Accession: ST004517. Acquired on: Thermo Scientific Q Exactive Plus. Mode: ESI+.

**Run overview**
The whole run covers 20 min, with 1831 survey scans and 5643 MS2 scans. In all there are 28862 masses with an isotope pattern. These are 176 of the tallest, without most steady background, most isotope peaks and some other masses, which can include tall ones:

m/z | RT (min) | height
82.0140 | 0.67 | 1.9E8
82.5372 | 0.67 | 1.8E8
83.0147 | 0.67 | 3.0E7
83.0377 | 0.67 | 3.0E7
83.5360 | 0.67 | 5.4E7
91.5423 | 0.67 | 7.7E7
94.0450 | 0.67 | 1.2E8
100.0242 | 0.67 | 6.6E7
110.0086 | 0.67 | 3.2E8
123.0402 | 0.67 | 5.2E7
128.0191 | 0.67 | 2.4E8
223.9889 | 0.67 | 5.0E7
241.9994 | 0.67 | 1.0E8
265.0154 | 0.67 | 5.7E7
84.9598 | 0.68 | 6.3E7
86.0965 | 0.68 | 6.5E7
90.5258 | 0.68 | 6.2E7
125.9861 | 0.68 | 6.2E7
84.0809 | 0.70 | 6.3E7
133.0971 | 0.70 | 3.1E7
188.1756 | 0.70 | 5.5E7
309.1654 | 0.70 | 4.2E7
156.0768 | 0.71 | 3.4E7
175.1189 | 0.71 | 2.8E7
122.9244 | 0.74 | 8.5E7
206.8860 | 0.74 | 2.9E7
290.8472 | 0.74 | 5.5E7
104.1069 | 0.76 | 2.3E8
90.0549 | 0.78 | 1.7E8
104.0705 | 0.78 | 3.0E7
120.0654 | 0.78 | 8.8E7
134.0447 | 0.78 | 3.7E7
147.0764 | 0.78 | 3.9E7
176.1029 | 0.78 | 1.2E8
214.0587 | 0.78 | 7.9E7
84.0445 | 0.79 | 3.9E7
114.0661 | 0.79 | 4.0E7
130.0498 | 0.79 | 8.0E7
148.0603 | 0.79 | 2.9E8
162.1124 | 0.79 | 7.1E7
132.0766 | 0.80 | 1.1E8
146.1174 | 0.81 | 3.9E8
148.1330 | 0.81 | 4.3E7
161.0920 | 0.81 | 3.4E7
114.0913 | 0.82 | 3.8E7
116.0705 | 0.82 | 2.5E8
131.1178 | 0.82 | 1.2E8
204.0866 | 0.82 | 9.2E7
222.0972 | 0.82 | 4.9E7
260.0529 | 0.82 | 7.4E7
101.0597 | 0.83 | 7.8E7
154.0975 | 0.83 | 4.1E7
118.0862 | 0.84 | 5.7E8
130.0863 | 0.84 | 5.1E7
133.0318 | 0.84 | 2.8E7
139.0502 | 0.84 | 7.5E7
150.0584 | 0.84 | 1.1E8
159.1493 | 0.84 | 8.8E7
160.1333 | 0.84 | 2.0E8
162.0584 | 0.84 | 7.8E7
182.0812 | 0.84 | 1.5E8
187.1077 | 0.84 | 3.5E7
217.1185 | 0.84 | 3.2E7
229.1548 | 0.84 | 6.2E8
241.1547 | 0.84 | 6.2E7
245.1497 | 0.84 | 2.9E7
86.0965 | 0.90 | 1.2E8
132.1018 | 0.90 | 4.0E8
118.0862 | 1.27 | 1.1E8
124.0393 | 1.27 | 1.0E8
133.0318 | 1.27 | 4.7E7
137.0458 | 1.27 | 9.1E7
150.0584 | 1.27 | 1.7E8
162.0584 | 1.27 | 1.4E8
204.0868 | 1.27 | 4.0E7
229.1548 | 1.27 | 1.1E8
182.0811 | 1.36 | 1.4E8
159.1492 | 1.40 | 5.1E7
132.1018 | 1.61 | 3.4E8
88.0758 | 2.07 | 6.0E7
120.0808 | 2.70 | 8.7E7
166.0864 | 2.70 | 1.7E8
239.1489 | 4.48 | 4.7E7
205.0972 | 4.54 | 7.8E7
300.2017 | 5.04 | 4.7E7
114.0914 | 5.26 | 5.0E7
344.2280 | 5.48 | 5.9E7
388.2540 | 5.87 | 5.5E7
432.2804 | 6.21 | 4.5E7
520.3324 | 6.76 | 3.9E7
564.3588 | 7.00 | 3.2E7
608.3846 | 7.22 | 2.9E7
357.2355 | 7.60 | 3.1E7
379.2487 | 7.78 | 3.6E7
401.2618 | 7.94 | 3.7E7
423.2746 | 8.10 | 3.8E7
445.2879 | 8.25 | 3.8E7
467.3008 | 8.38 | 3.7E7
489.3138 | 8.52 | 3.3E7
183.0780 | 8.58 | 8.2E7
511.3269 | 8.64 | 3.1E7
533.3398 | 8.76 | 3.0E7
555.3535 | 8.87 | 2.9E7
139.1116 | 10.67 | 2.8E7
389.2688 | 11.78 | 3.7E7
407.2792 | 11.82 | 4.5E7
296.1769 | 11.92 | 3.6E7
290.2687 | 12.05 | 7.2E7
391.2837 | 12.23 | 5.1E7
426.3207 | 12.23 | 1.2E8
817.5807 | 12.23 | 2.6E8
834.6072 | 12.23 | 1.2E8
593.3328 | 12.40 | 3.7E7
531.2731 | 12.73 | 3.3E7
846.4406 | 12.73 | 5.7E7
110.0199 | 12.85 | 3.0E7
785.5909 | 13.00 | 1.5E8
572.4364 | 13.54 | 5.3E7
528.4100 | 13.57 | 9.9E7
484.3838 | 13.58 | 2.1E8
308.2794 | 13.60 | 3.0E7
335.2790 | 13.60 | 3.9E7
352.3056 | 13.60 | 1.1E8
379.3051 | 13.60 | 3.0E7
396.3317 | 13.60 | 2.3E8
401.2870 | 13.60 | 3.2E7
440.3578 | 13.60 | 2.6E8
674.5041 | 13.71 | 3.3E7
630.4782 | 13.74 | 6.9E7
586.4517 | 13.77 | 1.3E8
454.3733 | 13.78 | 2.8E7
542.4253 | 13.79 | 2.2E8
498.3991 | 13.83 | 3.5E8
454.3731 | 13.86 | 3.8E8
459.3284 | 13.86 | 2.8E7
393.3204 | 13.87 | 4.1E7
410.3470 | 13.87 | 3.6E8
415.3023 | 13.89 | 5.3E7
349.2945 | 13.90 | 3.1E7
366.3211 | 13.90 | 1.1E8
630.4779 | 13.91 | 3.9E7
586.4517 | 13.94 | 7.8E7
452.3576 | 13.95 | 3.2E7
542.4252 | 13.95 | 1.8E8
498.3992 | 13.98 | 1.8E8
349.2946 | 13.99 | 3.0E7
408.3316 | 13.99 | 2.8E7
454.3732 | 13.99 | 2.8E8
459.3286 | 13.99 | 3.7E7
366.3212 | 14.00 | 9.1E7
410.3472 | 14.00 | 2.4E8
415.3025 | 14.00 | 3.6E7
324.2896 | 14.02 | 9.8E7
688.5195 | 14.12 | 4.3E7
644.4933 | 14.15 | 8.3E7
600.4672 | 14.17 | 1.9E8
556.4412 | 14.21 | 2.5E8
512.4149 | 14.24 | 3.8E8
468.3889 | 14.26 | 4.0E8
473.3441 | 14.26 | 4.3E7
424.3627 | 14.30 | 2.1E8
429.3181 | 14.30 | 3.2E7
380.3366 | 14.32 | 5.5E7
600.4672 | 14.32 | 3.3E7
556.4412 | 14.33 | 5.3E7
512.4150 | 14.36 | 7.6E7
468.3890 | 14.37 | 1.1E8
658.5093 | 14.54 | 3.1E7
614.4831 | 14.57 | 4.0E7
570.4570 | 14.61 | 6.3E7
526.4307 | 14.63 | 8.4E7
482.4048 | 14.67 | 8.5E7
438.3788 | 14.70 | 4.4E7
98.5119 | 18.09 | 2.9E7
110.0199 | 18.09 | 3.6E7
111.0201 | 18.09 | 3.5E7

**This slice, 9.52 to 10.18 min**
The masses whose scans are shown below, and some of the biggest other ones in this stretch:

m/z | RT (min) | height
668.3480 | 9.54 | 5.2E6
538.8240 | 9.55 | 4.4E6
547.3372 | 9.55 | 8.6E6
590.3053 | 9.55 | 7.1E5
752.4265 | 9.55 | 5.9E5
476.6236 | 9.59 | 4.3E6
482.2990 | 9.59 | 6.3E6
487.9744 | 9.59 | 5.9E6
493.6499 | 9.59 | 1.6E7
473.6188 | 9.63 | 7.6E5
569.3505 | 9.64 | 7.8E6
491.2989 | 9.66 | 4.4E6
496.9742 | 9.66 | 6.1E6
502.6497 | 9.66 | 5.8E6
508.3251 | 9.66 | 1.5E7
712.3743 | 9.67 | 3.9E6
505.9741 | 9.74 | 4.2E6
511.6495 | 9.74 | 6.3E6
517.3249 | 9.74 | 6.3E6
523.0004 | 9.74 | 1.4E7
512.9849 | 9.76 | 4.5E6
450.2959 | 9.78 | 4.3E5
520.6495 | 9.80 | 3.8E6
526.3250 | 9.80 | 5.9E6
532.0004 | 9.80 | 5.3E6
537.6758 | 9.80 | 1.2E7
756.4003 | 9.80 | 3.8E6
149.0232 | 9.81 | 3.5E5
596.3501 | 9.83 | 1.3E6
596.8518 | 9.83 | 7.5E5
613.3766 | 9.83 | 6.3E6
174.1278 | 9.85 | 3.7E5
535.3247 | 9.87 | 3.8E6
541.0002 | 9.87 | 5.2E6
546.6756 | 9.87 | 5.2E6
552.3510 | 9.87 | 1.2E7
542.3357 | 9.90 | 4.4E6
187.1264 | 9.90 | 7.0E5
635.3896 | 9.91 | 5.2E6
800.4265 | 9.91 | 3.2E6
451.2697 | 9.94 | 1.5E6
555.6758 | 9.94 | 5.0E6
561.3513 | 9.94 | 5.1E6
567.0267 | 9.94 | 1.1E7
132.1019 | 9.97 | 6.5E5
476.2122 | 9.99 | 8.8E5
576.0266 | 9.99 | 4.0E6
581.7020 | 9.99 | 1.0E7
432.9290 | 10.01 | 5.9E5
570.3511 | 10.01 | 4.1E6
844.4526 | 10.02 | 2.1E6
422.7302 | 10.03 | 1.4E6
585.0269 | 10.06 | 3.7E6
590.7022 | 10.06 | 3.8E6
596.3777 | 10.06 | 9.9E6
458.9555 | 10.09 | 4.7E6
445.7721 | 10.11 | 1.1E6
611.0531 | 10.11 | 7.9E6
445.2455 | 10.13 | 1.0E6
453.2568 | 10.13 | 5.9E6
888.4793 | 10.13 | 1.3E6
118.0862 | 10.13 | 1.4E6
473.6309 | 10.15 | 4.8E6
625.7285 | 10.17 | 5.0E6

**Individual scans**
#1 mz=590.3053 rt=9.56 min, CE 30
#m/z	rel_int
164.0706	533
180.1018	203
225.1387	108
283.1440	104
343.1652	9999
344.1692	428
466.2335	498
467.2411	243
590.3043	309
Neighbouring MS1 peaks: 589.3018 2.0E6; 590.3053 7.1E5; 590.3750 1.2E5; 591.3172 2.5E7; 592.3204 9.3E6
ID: Tentatively C=CC1=C(C)C(CC2=NC(=Cc3[nH]c(CC4NC(=O)C(C)=C4CC)c(C)c3CCC(=O)O)C(CCC(=O)O)=C2C)NC1=O (C33H40N4O6, [M+H]+). What was isolated is the M+1 isotope of that ion. (p = 0.58)

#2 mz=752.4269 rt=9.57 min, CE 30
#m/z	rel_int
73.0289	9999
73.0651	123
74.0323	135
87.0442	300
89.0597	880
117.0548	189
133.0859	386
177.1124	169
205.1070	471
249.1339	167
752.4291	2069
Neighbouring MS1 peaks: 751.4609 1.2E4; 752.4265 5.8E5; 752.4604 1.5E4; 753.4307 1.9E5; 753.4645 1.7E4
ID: Tentative formulas, best first: C32H66NO18+ 0.58; C43H63NO8P+ 0.19; C45H58N3O7+ 0.16. The first would be C32H62O18 as [M+NH4]+. Under C32H66NO18+: assigned ions: 205.1070 C9H17O5+, 89.0597 C4H9O2+, 73.0289 C3H5O2+.

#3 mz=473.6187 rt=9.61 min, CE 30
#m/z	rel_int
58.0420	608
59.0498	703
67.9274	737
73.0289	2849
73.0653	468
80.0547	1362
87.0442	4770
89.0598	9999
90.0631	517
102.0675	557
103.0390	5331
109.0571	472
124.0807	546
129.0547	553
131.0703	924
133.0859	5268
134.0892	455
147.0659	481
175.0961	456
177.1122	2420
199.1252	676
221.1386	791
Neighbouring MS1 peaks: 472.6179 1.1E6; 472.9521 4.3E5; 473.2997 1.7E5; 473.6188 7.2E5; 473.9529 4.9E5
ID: Low-mass fragments fit 131.0703 C6H11O3+, 129.0547 C6H9O3+, 103.0390 C4H7O3+, 89.0598 C4H9O2+, 87.0442 C4H7O2+, 73.0289 C3H5O2+, 59.0498 C3H7O+. Often a marker: 89.0598 (polyethylene glycol unit); isomers are possible. The spectrum may be mixed.

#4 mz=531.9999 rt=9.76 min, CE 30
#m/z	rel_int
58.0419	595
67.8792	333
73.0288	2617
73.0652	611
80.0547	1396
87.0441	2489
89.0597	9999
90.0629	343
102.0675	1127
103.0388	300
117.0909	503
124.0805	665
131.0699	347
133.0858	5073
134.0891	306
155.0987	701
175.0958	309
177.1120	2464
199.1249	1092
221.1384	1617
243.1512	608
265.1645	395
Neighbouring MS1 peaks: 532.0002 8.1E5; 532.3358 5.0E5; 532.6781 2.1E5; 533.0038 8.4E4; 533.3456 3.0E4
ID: Reads as multiply charged ion. This ion alone may not settle the call. (p = 0.90)

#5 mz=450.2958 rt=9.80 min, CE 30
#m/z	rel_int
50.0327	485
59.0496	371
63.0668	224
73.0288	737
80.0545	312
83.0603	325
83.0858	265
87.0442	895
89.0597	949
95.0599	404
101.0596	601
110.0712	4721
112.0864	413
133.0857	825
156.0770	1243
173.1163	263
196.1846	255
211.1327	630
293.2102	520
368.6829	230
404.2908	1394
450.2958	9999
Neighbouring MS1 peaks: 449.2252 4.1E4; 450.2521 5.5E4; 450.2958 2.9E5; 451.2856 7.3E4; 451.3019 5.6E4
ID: Tentative composition C24H40N3O5+. (p = 0.59). Likely class: Carboxylic acids and derivatives.
Annotated peaks: 59.0496: C3H7O+; 73.0288: C3H5O2+; 83.0603: C4H7N2+; 83.0858: C6H11+; 87.0442: C4H7O2+; 95.0599: C5H7N2+; 101.0596: C5H9O2+; 110.0712: C5H8N3+; 112.0864: C5H10N3+; 156.0770: C6H10N3O2+; 211.1327: C12H19O3+; 404.2908: C23H38N3O3+ loss of CH2O2; 450.2958: precursor

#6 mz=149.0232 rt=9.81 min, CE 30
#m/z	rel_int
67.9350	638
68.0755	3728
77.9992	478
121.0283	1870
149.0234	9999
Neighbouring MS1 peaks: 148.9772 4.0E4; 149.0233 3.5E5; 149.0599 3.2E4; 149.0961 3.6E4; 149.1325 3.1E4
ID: Tentative composition C8H5O3+. Possibly formed in the source.

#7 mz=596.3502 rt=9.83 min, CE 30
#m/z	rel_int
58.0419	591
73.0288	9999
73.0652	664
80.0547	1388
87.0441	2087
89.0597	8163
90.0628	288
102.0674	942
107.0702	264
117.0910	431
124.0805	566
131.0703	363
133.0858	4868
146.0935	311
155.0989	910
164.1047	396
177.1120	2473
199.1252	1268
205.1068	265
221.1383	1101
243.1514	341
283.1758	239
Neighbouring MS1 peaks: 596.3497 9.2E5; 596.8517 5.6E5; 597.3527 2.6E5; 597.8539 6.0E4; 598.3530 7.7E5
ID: Low-mass fragments fit 89.0597 C4H9O2+, 87.0441 C4H7O2+, 73.0652 C4H9O+, 73.0288 C3H5O2+. Often a marker: 89.0597 (polyethylene glycol unit); isomers are possible.

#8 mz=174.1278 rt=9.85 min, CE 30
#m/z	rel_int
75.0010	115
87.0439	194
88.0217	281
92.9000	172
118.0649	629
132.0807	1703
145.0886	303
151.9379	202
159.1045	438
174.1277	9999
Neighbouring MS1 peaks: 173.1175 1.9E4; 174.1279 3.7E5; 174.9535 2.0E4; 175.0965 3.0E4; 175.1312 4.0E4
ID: Tentatively 2,2,4-Trimethyl-1,2-dihydroquinoline, CC1=CC(C)(C)Nc2ccccc21 (C12H15N, [M+H]+). (p = 0.64).
Annotated peaks: 118.0649: C8H8N+ loss of C4H8; 132.0807: C9H10N+ loss of C3H6; 145.0886: C10H11N+•; 159.1045: C11H13N+•; 174.1277: precursor
Structure candidates for C12H15N [M+H]+, most likely first: 2,2,4-Trimethyl-1,2-dihydroquinoline, CC1=CC(C)(C)Nc2ccccc21, p=0.64; something else, p=0.36

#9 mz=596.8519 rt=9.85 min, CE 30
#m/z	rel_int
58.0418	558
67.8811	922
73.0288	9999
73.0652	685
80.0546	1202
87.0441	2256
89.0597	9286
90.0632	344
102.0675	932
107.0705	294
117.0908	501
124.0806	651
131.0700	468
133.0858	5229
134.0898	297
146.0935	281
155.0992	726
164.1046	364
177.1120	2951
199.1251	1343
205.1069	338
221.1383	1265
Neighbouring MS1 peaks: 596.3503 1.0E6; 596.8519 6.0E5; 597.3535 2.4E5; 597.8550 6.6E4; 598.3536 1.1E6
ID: Low-mass fragments fit 117.0908 C6H13O2+, 89.0597 C4H9O2+, 87.0441 C4H7O2+, 73.0652 C4H9O+, 73.0288 C3H5O2+. Often a marker: 89.0597 (polyethylene glycol unit); isomers are possible. The spectrum may be mixed.

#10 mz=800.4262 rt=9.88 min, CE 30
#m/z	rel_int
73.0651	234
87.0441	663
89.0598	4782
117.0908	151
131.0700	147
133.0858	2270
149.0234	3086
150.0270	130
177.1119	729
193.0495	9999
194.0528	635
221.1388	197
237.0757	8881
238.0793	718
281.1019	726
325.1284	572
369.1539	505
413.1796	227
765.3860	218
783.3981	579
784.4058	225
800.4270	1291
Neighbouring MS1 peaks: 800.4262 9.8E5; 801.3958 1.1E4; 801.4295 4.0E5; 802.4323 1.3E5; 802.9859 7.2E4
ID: Tentative composition C36H66NO18+. (p = 0.66).
Annotated peaks: 87.0441: C4H7O2+; 89.0598: C4H9O2+; 149.0234: C8H5O3+; 177.1119: C8H17O4+; 193.0495: C10H9O4+; 237.0757: C12H13O5+; 281.1019: C14H17O6+; 325.1284: C16H21O7+; 369.1539: C18H25O8+; 783.3981: C36H63O18+ loss of NH3; 800.4270: precursor

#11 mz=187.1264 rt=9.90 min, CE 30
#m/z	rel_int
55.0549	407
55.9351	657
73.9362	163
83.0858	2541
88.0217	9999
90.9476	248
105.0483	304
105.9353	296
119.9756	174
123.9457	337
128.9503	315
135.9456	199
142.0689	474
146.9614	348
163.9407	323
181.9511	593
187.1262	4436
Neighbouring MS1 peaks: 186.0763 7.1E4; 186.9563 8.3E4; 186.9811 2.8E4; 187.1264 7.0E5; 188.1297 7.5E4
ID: Tentatively 3-cyclohexyl-1,1-dimethylthiourea, CN(C)C(=S)NC1CCCCC1 or a related isomer (C9H18N2S, [M+H]+). (p = 0.52).
Annotated peaks: 55.0549: C4H7+ loss of C5H12N2S; 83.0858: C6H11+ loss of C3H8N2S; 88.0217: C3H6NS+ loss of C6H13N; 142.0689: C7H12NS+ loss of C2H7N; 187.1262: precursor
Structure candidates for C9H18N2S [M+H]+, most likely first: 3-cyclohexyl-1,1-dimethylthiourea, CN(C)C(=S)NC1CCCCC1, p=0.47; something else, p=0.53

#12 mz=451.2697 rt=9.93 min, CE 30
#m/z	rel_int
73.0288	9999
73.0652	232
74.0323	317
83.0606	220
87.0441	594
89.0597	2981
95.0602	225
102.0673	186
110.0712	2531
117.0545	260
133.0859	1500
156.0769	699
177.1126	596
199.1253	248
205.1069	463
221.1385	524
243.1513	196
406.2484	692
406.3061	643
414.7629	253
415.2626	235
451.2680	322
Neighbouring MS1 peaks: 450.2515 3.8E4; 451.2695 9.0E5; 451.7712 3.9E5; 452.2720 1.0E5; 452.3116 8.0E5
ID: Low-mass fragments fit 156.0769 C6H10N3O2+, 110.0712 C5H8N3+, 89.0597 C4H9O2+, 87.0441 C4H7O2+, 73.0288 C3H5O2+. Often a marker: 110.0712 (histidine immonium), 89.0597 (polyethylene glycol unit); isomers are possible.

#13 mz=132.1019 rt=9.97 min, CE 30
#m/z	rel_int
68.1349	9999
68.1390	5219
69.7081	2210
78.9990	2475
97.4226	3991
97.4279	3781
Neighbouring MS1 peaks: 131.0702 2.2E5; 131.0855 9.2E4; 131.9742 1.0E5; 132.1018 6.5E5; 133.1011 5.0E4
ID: Composition C6H14NO2+; not identified further. A better scan would help confirm this. Much of the strong signal is not assigned to this ion.

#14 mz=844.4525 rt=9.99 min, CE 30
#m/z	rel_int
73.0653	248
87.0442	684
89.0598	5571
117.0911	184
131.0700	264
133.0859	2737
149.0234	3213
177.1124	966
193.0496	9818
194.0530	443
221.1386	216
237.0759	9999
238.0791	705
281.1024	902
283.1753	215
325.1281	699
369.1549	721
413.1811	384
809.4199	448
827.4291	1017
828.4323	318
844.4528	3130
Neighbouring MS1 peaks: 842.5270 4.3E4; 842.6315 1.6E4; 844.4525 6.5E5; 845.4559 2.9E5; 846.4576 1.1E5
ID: Low-mass fragments fit 89.0598 C4H9O2+, 87.0442 C4H7O2+. Often a marker: 89.0598 (polyethylene glycol unit); isomers are possible.

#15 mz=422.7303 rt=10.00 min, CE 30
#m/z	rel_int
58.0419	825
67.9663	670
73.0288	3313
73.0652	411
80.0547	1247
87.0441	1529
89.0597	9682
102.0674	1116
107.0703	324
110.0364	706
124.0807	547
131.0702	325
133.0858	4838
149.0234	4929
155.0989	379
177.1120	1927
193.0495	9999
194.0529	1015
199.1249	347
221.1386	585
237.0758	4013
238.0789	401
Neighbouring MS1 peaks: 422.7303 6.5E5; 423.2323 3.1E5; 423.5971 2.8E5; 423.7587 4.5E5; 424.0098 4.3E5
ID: Low-mass fragments fit 89.0597 C4H9O2+, 87.0441 C4H7O2+, 73.0288 C3H5O2+. Often a marker: 89.0597 (polyethylene glycol unit); isomers are possible.

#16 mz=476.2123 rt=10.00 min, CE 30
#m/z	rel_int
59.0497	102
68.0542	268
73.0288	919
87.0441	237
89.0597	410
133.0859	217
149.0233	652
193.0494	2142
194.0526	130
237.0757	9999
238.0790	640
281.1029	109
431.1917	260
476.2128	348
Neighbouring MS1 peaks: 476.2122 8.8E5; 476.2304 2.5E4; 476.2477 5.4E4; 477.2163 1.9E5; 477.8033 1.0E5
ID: C21H34NO11+; most likely C21H30O11 as [M+NH4]+. No structure assigned. (p = 0.90).
Annotated peaks: 73.0288: C3H5O2+; 89.0597: C4H9O2+; 149.0233: C8H5O3+; 193.0494: C10H9O4+; 237.0757: C12H13O5+; 476.2128: precursor

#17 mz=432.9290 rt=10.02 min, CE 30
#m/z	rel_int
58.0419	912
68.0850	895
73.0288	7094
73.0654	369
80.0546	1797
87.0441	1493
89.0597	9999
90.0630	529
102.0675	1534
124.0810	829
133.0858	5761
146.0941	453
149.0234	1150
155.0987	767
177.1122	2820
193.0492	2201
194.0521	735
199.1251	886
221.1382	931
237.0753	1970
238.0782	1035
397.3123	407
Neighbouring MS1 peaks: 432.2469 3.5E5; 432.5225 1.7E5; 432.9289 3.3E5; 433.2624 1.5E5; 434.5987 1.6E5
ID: Low-mass fragments fit 89.0597 C4H9O2+, 87.0441 C4H7O2+, 73.0288 C3H5O2+. Often a marker: 89.0597 (polyethylene glycol unit); isomers are possible. The spectrum may be mixed.

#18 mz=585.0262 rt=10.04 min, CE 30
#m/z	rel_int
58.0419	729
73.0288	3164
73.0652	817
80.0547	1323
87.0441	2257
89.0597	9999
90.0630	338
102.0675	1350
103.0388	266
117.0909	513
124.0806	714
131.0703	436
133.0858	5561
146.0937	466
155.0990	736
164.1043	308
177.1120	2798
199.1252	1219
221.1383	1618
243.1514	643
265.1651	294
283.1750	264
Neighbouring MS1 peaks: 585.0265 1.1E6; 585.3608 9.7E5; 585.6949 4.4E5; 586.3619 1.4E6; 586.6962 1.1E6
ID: Low-mass fragments fit 117.0909 C6H13O2+, 89.0597 C4H9O2+, 87.0441 C4H7O2+, 73.0652 C4H9O+, 73.0288 C3H5O2+. Often a marker: 89.0597 (polyethylene glycol unit); isomers are possible. The spectrum may be mixed.

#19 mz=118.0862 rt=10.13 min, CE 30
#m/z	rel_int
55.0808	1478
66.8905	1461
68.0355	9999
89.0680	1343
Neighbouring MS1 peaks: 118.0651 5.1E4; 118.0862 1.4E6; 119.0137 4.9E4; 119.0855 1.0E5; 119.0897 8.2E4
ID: Composition C5H12NO2+; not identified further. Much of the strong signal is not assigned to this ion.

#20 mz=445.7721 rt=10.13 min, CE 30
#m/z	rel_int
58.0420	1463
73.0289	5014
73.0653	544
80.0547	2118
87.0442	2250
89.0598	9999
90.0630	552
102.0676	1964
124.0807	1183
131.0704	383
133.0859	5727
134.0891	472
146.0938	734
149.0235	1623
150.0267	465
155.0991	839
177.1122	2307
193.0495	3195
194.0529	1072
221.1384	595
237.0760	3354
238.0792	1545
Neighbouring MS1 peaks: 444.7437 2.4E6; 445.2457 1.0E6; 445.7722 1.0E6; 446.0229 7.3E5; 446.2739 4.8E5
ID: Low-mass fragments fit 89.0598 C4H9O2+, 87.0442 C4H7O2+, 73.0653 C4H9O+, 73.0289 C3H5O2+. Often a marker: 89.0598 (polyethylene glycol unit); isomers are possible. The spectrum may be mixed.

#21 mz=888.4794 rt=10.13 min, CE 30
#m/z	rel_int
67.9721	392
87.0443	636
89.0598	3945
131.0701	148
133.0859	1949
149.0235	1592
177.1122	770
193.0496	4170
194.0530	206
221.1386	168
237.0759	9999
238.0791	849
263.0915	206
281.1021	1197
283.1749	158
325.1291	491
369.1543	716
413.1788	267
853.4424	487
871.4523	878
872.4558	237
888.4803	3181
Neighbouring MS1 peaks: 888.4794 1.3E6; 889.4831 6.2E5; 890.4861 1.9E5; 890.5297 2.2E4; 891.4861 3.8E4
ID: Tentative composition C40H74NO20+. (p = 0.57).
Annotated peaks: 87.0443: C4H7O2+; 89.0598: C4H9O2+; 149.0235: C8H5O3+; 177.1122: C8H17O4+; 193.0496: C10H9O4+; 237.0759: C12H13O5+; 281.1021: C14H17O6+; 325.1291: C16H21O7+; 369.1543: C18H25O8+; 853.4424: C40H69O19+ loss of H2O + NH3; 871.4523: C40H71O20+ loss of NH3; 888.4803: precursor

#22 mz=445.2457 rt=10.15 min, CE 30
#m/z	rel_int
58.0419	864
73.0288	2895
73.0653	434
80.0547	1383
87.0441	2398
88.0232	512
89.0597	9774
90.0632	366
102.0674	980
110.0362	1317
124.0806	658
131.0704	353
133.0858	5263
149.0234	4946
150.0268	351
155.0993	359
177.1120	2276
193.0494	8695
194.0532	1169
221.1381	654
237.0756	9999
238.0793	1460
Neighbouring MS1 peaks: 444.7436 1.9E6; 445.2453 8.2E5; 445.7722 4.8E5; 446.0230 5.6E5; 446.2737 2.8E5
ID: Low-mass fragments fit 89.0597 C4H9O2+, 87.0441 C4H7O2+, 73.0288 C3H5O2+. Often a marker: 89.0597 (polyethylene glycol unit); isomers are possible. The spectrum may be mixed.

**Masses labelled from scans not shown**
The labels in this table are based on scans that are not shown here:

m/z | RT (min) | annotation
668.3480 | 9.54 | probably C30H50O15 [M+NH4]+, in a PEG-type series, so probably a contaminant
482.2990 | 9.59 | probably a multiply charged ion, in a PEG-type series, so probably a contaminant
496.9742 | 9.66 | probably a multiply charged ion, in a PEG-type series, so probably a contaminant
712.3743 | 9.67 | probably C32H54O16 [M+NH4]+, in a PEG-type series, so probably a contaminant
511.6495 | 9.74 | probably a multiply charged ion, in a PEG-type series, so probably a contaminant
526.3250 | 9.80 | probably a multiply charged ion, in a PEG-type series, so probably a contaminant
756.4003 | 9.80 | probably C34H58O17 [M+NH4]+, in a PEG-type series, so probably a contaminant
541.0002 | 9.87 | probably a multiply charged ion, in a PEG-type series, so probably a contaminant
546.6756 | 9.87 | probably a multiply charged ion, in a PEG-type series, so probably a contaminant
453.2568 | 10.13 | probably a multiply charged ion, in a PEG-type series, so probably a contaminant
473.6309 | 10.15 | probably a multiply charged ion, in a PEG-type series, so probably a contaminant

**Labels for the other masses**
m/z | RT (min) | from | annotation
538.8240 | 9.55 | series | likely a PEG-type polymer or detergent, one of a series 44.026 Da apart in neutral mass
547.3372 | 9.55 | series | likely a PEG-type polymer or detergent, one of a series 44.026 Da apart in neutral mass
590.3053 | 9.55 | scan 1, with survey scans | probably an isotope peak of 589.3017
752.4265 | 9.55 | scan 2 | unknown
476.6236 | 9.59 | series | likely a PEG-type polymer or detergent, one of a series 44.026 Da apart in neutral mass
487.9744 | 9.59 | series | likely a PEG-type polymer or detergent, one of a series 44.026 Da apart in neutral mass
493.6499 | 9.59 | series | likely a PEG-type polymer or detergent, one of a series 44.026 Da apart in neutral mass
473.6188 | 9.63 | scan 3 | unknown
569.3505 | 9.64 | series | likely a PEG-type polymer or detergent, one of a series 44.026 Da apart in neutral mass
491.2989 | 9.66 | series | likely a PEG-type polymer or detergent, one of a series 44.026 Da apart in neutral mass
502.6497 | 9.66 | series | likely a PEG-type polymer or detergent, one of a series 44.026 Da apart in neutral mass
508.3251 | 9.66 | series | likely a PEG-type polymer or detergent, one of a series 44.026 Da apart in neutral mass
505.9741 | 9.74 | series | likely a PEG-type polymer or detergent, one of a series 44.026 Da apart in neutral mass
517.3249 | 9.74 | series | likely a PEG-type polymer or detergent, one of a series 44.026 Da apart in neutral mass
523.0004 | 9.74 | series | likely a PEG-type polymer or detergent, one of a series 44.026 Da apart in neutral mass
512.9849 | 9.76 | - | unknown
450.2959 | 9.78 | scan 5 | tentatively C24H40N3O5+
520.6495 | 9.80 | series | likely a PEG-type polymer or detergent, one of a series 44.026 Da apart in neutral mass
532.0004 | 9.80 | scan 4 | probably a multiply charged ion, in a PEG-type series, so probably a contaminant
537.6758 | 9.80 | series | likely a PEG-type polymer or detergent, one of a series 44.026 Da apart in neutral mass
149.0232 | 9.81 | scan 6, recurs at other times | tentatively C8H5O3+ (perhaps background, or a peak's tail)
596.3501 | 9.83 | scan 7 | unknown
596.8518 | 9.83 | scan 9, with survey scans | probably an isotope peak of 596.3501
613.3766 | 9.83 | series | likely a PEG-type polymer or detergent, one of a series 44.026 Da apart in neutral mass
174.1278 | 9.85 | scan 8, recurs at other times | tentatively 2,2,4-Trimethyl-1,2-dihydroquinoline, C12H15N [M+H]+, usually a lab contaminant (perhaps background, or a peak's tail)
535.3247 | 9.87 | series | likely a PEG-type polymer or detergent, one of a series 44.026 Da apart in neutral mass
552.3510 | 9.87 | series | likely a PEG-type polymer or detergent, one of a series 44.026 Da apart in neutral mass
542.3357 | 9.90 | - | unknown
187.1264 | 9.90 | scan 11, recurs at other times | tentatively 3-cyclohexyl-1,1-dimethylthiourea or an isomer, C9H18N2S [M+H]+ (perhaps background, or a peak's tail)
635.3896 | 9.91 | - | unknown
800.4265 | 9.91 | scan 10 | tentatively C36H66NO18+, in a PEG-type series, so probably a contaminant
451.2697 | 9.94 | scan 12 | unknown
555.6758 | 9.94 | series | likely a PEG-type polymer or detergent, one of a series 44.026 Da apart in neutral mass
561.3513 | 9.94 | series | likely a PEG-type polymer or detergent, one of a series 44.026 Da apart in neutral mass
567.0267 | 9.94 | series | likely a PEG-type polymer or detergent, one of a series 44.026 Da apart in neutral mass
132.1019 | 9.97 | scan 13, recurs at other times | probably C6H14NO2+ (the spectrum may be mixed) (perhaps background, or a peak's tail)
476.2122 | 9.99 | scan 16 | probably C21H30O11 [M+NH4]+
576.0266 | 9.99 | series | likely a PEG-type polymer or detergent, one of a series 44.026 Da apart in neutral mass
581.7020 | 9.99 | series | likely a PEG-type polymer or detergent, one of a series 44.026 Da apart in neutral mass
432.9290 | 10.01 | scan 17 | unknown
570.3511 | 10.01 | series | likely a PEG-type polymer or detergent, one of a series 44.026 Da apart in neutral mass
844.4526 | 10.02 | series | likely a PEG-type polymer or detergent, one of a series 44.026 Da apart in neutral mass
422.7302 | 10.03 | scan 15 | unknown
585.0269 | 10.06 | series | likely a PEG-type polymer or detergent, one of a series 44.026 Da apart in neutral mass
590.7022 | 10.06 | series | likely a PEG-type polymer or detergent, one of a series 44.026 Da apart in neutral mass
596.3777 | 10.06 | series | likely a PEG-type polymer or detergent, one of a series 44.026 Da apart in neutral mass
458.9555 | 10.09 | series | likely a PEG-type polymer or detergent, one of a series 44.026 Da apart in neutral mass
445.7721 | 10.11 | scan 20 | unknown
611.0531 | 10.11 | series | likely a PEG-type polymer or detergent, one of a series 44.026 Da apart in neutral mass
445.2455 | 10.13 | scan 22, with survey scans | probably an isotope peak of 444.7436
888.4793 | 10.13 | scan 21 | tentatively C40H74NO20+
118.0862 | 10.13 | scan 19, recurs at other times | probably C5H12NO2+ (the spectrum may be mixed) (perhaps background, or a peak's tail)
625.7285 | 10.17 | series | likely a PEG-type polymer or detergent, one of a series 44.026 Da apart in neutral mass